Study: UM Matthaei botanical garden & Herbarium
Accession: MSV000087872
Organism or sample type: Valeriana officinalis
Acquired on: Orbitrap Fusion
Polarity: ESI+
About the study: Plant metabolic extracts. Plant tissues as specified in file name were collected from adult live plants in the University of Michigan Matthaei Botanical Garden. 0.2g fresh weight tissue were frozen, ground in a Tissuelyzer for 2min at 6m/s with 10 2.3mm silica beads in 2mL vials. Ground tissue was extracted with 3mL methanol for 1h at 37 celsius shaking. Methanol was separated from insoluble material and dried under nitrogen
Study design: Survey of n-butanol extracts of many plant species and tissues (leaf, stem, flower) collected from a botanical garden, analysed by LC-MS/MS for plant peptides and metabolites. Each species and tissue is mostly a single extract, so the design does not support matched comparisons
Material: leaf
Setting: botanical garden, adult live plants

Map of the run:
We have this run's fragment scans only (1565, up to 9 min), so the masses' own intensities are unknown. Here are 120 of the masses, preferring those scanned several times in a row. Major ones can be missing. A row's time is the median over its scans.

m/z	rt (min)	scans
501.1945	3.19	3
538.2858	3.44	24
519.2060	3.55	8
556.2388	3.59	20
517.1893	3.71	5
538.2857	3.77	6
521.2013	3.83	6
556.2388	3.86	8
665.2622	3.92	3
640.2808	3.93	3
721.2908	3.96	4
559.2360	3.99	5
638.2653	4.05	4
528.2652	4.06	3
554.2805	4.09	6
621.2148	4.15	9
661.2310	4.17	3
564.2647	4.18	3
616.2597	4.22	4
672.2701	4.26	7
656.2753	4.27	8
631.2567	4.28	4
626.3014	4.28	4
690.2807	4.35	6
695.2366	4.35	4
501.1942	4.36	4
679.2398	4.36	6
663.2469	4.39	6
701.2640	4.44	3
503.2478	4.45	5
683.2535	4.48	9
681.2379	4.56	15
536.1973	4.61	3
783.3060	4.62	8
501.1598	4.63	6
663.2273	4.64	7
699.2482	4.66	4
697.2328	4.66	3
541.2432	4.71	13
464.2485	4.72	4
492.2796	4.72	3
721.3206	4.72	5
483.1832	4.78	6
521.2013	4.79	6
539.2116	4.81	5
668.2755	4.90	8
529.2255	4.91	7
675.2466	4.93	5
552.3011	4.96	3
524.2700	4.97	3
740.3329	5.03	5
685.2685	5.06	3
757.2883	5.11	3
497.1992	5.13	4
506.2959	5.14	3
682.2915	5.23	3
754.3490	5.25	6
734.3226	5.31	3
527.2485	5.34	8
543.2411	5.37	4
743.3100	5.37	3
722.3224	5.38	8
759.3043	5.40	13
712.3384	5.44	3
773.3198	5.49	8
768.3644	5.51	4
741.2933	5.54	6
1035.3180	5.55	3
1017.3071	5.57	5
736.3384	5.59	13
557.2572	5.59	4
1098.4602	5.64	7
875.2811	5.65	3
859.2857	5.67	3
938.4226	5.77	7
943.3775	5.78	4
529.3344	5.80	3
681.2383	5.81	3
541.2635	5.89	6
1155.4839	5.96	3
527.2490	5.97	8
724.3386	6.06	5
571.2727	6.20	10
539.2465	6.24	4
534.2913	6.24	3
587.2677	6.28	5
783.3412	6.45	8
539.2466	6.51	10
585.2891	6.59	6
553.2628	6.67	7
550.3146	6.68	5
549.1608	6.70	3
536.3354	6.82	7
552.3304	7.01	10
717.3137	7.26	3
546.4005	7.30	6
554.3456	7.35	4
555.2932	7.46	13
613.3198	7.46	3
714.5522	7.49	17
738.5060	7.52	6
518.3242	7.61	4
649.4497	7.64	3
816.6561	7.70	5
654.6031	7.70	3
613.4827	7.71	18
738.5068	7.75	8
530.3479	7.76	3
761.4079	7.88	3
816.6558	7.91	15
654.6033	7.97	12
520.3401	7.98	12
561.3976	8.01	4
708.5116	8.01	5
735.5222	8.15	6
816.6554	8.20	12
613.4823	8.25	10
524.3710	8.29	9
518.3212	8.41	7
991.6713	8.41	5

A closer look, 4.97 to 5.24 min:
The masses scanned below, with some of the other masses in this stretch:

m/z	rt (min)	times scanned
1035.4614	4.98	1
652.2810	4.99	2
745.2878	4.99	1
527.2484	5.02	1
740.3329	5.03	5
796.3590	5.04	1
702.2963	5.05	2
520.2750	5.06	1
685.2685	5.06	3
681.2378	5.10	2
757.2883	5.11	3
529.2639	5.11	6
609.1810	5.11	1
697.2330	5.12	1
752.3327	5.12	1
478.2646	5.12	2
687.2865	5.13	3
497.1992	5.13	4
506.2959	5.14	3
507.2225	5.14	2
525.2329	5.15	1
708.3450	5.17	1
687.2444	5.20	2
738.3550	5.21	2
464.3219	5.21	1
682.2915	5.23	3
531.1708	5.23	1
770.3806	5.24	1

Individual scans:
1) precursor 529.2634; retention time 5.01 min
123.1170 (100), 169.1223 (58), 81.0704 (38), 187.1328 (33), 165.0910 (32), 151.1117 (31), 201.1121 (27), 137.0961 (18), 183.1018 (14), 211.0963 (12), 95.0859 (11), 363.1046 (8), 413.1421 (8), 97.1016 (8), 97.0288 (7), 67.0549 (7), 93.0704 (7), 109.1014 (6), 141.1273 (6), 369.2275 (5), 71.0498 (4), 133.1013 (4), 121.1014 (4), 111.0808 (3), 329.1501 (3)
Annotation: C26H41O11+; most likely C26H40O11 as [M+H]+. No structure assigned.
Peak formulas, by exact mass: 369.2275 C20H33O6+; 201.1121 C10H17O4+; 187.1328 C10H19O3+; 183.1018 C10H15O3+; 169.1223 C10H17O2+; 165.0910 C10H13O2+; 151.1117 C10H15O+; 141.1273 C9H17O+; 137.0961 C9H13O+; 123.1170 C9H15+; 109.1014 C8H13+; 97.1016 C7H13+; 97.0288 C5H5O2+; 95.0859 C7H11+; 93.0704 C7H9+; 81.0704 C6H9+; 67.0549 C5H7+

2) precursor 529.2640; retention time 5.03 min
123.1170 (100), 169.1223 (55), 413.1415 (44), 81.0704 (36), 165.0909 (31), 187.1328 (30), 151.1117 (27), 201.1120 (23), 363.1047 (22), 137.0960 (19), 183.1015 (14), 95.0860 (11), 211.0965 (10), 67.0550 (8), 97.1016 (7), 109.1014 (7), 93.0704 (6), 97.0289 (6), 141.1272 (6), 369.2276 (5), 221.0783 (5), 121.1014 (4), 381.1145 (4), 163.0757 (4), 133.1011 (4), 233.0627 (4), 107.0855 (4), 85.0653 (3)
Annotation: C26H41O11+; most likely C26H40O11 as [M+H]+. No structure assigned.
Peak formulas, by exact mass: 369.2276 C20H33O6+; 211.0965 C11H15O4+; 201.1120 C10H17O4+; 187.1328 C10H19O3+; 183.1015 C10H15O3+; 169.1223 C10H17O2+; 165.0909 C10H13O2+; 163.0757 C10H11O2+; 151.1117 C10H15O+; 141.1272 C9H17O+; 137.0960 C9H13O+; 123.1170 C9H15+; 121.1014 C9H13+; 109.1014 C8H13+; 97.1016 C7H13+; 97.0289 C5H5O2+; 95.0860 C7H11+; 93.0704 C7H9+; 81.0704 C6H9+; 67.0550 C5H7+

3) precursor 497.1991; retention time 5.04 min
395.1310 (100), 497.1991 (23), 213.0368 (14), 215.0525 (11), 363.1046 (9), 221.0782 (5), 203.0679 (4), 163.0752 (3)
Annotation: Ion formula probably C22H34NaO11+.

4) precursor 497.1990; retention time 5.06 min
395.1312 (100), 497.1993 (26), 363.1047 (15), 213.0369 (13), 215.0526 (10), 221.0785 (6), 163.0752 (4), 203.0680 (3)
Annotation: Ion formula probably C22H34NaO11+.
Peak formulas, by exact mass: 497.1993 C22H34NaO11+ precursor; 395.1312 C17H24NaO9+; 221.0785 C10H14NaO4+; 215.0526 C7H12NaO6+; 213.0369 C7H10NaO6+

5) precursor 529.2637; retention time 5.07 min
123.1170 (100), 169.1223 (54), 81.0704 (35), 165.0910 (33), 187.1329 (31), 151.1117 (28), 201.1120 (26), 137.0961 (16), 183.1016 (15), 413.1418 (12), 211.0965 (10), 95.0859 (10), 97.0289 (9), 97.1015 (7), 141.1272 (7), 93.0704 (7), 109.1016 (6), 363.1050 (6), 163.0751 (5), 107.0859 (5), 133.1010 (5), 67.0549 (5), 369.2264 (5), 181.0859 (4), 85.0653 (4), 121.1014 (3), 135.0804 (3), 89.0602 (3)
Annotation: C26H41O11+; most likely C26H40O11 as [M+H]+. No structure assigned.
Peak formulas, by exact mass: 211.0965 C11H15O4+; 201.1120 C10H17O4+; 187.1329 C10H19O3+; 183.1016 C10H15O3+; 169.1223 C10H17O2+; 165.0910 C10H13O2+; 163.0751 C10H11O2+; 151.1117 C10H15O+; 141.1272 C9H17O+; 137.0961 C9H13O+; 133.1010 C10H13+; 123.1170 C9H15+; 109.1016 C8H13+; 107.0859 C8H11+; 97.1015 C7H13+; 97.0289 C5H5O2+; 95.0859 C7H11+; 93.0704 C7H9+; 81.0704 C6H9+; 67.0549 C5H7+

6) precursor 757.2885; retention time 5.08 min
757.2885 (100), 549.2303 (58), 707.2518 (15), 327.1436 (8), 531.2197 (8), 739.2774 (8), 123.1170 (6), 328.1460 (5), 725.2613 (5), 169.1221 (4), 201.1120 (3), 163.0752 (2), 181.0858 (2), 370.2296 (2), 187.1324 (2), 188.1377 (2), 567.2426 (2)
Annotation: Ranked ion formulas (unconfirmed): C38H46N4NaO9S+ 0.10. Fragments with one fitting formula: 123.1170 C9H15+.

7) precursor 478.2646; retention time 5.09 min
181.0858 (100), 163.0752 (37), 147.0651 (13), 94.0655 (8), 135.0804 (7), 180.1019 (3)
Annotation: Ion formula probably C22H40NO10+.
Peak formulas, by exact mass: 181.0858 C10H13O3+; 163.0752 C10H11O2+; 147.0651 C6H11O4+; 135.0804 C9H11O+

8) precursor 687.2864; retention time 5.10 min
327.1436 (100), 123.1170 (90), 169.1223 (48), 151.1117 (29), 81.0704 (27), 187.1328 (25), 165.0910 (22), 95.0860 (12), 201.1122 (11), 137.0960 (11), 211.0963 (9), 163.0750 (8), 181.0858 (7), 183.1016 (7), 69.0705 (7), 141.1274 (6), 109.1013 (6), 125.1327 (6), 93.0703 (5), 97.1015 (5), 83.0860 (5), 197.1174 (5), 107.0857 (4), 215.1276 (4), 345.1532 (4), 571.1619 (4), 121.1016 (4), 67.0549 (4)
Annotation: Fragments with one fitting formula: 125.1327 C9H17+, 123.1170 C9H15+, 109.1013 C8H13+, 97.1015 C7H13+, 95.0860 C7H11+, 93.0703 C7H9+, 83.0860 C6H11+, 81.0704 C6H9+, 69.0705 C5H9+.

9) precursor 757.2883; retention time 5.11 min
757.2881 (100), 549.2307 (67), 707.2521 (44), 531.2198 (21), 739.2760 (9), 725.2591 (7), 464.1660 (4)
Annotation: Ranked ion formulas (unconfirmed): C43H41N4O9+ 0.11.

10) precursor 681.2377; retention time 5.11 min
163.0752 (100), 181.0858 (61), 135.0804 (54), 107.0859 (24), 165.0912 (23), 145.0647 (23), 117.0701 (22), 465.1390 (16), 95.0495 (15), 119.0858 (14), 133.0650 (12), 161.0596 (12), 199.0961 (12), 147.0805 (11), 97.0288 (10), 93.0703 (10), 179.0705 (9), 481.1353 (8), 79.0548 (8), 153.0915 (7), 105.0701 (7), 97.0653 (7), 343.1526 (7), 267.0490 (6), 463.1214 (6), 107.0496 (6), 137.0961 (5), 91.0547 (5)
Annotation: Composition C32H41O16+; not identified further.
Peak formulas, by exact mass: 481.1353 C22H25O12+; 465.1390 C22H25O11+; 181.0858 C10H13O3+; 179.0705 C10H11O3+; 165.0912 C10H13O2+; 163.0752 C10H11O2+; 161.0596 C10H9O2+; 153.0915 C9H13O2+; 147.0805 C10H11O+; 145.0647 C10H9O+; 137.0961 C9H13O+; 135.0804 C9H11O+; 133.0650 C9H9O+; 119.0858 C9H11+; 117.0701 C9H9+; 107.0859 C8H11+; 107.0496 C7H7O+; 105.0701 C8H9+; 97.0653 C6H9O+; 97.0288 C5H5O2+; 95.0495 C6H7O+; 93.0703 C7H9+; 91.0547 C7H7+; 79.0548 C6H7+

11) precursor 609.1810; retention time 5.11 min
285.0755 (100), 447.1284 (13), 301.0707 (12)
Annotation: Composition C28H33O15+; not identified further.

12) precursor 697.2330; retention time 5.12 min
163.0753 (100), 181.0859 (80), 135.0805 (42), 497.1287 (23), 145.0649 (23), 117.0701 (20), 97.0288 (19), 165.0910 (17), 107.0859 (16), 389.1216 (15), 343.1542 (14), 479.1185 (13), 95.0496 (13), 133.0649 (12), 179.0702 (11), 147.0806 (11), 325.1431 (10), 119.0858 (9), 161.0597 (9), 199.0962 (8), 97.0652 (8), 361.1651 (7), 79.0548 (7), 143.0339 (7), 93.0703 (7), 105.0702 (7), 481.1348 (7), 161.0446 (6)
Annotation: Ion formula probably C32H41O17+.
Peak formulas, by exact mass: 497.1287 C22H25O13+; 481.1348 C22H25O12+; 479.1185 C22H23O12+; 361.1651 C20H25O6+; 343.1542 C20H23O5+; 181.0859 C10H13O3+; 179.0702 C10H11O3+; 165.0910 C10H13O2+; 163.0753 C10H11O2+; 161.0597 C10H9O2+; 161.0446 C6H9O5+; 147.0806 C10H11O+; 145.0649 C10H9O+; 143.0339 C6H7O4+; 135.0805 C9H11O+; 133.0649 C9H9O+; 119.0858 C9H11+; 117.0701 C9H9+; 107.0859 C8H11+; 105.0702 C8H9+; 97.0652 C6H9O+; 97.0288 C5H5O2+; 95.0496 C6H7O+; 93.0703 C7H9+; 79.0548 C6H7+

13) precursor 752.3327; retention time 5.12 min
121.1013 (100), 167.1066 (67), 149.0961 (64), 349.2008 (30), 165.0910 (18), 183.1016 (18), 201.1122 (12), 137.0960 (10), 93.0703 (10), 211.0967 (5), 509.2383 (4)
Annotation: Ranked ion formulas (unconfirmed): C33H54NO18+ 0.70. The first would be C33H50O18 as [M+NH4]+. If C33H54NO18+: assigned ions: 349.2008 C20H29O5+, 211.0967 C11H15O4+, 201.1122 C10H17O4+, 183.1016 C10H15O3+, 167.1066 C10H15O2+, 165.0910 C10H13O2+, 149.0961 C10H13O+, 137.0960 C9H13O+, 121.1013 C9H13+, 93.0703 C7H9+.

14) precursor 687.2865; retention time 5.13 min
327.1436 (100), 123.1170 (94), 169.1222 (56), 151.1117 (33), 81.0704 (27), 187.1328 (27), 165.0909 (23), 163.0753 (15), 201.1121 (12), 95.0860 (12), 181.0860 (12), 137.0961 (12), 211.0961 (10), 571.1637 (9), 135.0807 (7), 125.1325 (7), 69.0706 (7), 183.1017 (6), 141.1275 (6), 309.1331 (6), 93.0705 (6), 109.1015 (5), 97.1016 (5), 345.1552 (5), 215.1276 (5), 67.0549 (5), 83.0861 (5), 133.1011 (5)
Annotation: Fragments with one fitting formula: 125.1325 C9H17+, 123.1170 C9H15+, 109.1015 C8H13+, 95.0860 C7H11+, 93.0705 C7H9+, 81.0704 C6H9+, 69.0706 C5H9+.

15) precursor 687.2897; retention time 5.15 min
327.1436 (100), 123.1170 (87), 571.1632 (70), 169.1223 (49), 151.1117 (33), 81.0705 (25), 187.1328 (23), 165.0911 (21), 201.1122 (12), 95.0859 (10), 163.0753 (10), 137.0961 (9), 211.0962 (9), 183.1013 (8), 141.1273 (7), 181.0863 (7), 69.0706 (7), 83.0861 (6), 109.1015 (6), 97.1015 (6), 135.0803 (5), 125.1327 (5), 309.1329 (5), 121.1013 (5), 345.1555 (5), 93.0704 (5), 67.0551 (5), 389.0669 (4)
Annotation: Fragments with one fitting formula: 125.1327 C9H17+, 123.1170 C9H15+, 109.1015 C8H13+, 97.1015 C7H13+, 95.0859 C7H11+, 83.0861 C6H11+, 81.0705 C6H9+, 69.0706 C5H9+.

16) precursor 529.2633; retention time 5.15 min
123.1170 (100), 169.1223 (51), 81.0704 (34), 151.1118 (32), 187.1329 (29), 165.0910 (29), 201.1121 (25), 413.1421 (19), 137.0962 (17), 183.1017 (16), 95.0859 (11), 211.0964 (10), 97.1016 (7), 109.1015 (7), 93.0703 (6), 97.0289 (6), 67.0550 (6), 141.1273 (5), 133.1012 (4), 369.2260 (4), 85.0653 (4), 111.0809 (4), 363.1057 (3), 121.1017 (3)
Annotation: C26H41O11+; most likely C26H40O11 as [M+H]+. No structure assigned.
Peak formulas, by exact mass: 211.0964 C11H15O4+; 201.1121 C10H17O4+; 187.1329 C10H19O3+; 183.1017 C10H15O3+; 169.1223 C10H17O2+; 165.0910 C10H13O2+; 151.1118 C10H15O+; 141.1273 C9H17O+; 137.0962 C9H13O+; 133.1012 C10H13+; 123.1170 C9H15+; 109.1015 C8H13+; 97.1016 C7H13+; 97.0289 C5H5O2+; 95.0859 C7H11+; 93.0703 C7H9+; 85.0653 C5H9O+; 81.0704 C6H9+; 67.0550 C5H7+

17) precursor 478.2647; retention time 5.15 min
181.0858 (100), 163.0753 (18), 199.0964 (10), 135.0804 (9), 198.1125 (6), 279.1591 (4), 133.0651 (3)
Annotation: Ion formula probably C22H40NO10+.
Peak formulas, by exact mass: 199.0964 C10H15O4+; 198.1125 C10H16NO3+; 181.0858 C10H13O3+; 163.0753 C10H11O2+; 135.0804 C9H11O+

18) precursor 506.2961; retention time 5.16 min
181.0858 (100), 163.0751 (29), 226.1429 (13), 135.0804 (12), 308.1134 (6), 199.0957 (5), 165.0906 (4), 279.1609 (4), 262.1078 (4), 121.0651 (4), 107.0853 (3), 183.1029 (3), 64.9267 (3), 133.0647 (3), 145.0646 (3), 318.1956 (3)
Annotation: Ion formula probably C24H44NO10+. This spectrum alone may not be enough to confirm it.
Peak formulas, by exact mass: 262.1078 C14H16NO4+; 181.0858 C10H13O3+; 163.0751 C10H11O2+; 135.0804 C9H11O+; 121.0651 C8H9O+

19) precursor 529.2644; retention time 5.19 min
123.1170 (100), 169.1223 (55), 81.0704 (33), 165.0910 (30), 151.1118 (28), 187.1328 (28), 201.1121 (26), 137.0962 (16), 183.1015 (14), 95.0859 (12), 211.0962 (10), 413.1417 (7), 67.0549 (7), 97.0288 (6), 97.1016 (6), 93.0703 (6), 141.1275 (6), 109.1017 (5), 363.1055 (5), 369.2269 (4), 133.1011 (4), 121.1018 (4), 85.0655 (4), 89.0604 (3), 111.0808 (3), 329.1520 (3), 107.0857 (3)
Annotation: C26H41O11+; most likely C26H40O11 as [M+H]+. No structure assigned.
Peak formulas, by exact mass: 201.1121 C10H17O4+; 187.1328 C10H19O3+; 183.1015 C10H15O3+; 169.1223 C10H17O2+; 165.0910 C10H13O2+; 151.1118 C10H15O+; 141.1275 C9H17O+; 137.0962 C9H13O+; 133.1011 C10H13+; 123.1170 C9H15+; 109.1017 C8H13+; 97.1016 C7H13+; 97.0288 C5H5O2+; 95.0859 C7H11+; 93.0703 C7H9+; 81.0704 C6H9+; 67.0549 C5H7+

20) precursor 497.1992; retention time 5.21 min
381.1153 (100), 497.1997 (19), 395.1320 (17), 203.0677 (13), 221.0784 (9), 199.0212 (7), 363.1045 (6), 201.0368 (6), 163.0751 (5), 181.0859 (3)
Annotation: Ion formula probably C24H33O11+. This scan alone may not settle the call.

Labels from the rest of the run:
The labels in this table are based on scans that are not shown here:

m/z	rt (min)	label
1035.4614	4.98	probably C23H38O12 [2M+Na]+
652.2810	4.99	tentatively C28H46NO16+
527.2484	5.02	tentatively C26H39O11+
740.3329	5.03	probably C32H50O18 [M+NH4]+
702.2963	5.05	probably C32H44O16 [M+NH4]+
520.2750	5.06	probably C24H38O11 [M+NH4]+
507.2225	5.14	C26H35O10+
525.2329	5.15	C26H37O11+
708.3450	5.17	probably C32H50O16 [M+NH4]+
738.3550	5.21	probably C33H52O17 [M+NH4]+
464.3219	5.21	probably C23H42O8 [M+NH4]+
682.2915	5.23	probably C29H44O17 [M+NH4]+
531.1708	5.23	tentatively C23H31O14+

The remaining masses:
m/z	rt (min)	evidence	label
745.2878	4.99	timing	probably [M+Na]+ of the molecule that gives 740.3329 (C32H50O18)
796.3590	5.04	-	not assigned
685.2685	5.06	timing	probably [M+H]+ of the molecule that gives 702.2963 (C32H44O16)
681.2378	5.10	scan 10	C32H41O16+
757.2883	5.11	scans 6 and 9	not assigned
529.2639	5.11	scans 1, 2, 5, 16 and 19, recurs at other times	probably C26H40O11 [M+H]+ (perhaps background, or a peak's tail)
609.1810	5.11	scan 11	probably C28H33O15+
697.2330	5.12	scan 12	tentatively C32H41O17+
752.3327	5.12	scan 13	not assigned
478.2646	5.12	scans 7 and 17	tentatively C22H40NO10+
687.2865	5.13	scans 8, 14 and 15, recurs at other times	not assigned (perhaps background, or a peak's tail)
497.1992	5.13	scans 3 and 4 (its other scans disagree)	tentatively C22H34NaO11+
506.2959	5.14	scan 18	tentatively C24H44NO10+
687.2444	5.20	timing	probably [M+Na]+ of the molecule that gives 682.2915 (C29H44O17)
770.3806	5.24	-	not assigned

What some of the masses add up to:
- At 5.03 min, 2 masses probably come from one molecule, C32H50O18: 740.3329 [M+NH4]+ and 745.2878 [M+Na]+.
- At 5.05 min, 2 masses probably come from one molecule, C32H44O16: 702.2963 [M+NH4]+ and 685.2685 [M+H]+.
- At 5.23 min, 2 masses probably come from one molecule, C29H44O17: 682.2915 [M+NH4]+ and 687.2444 [M+Na]+.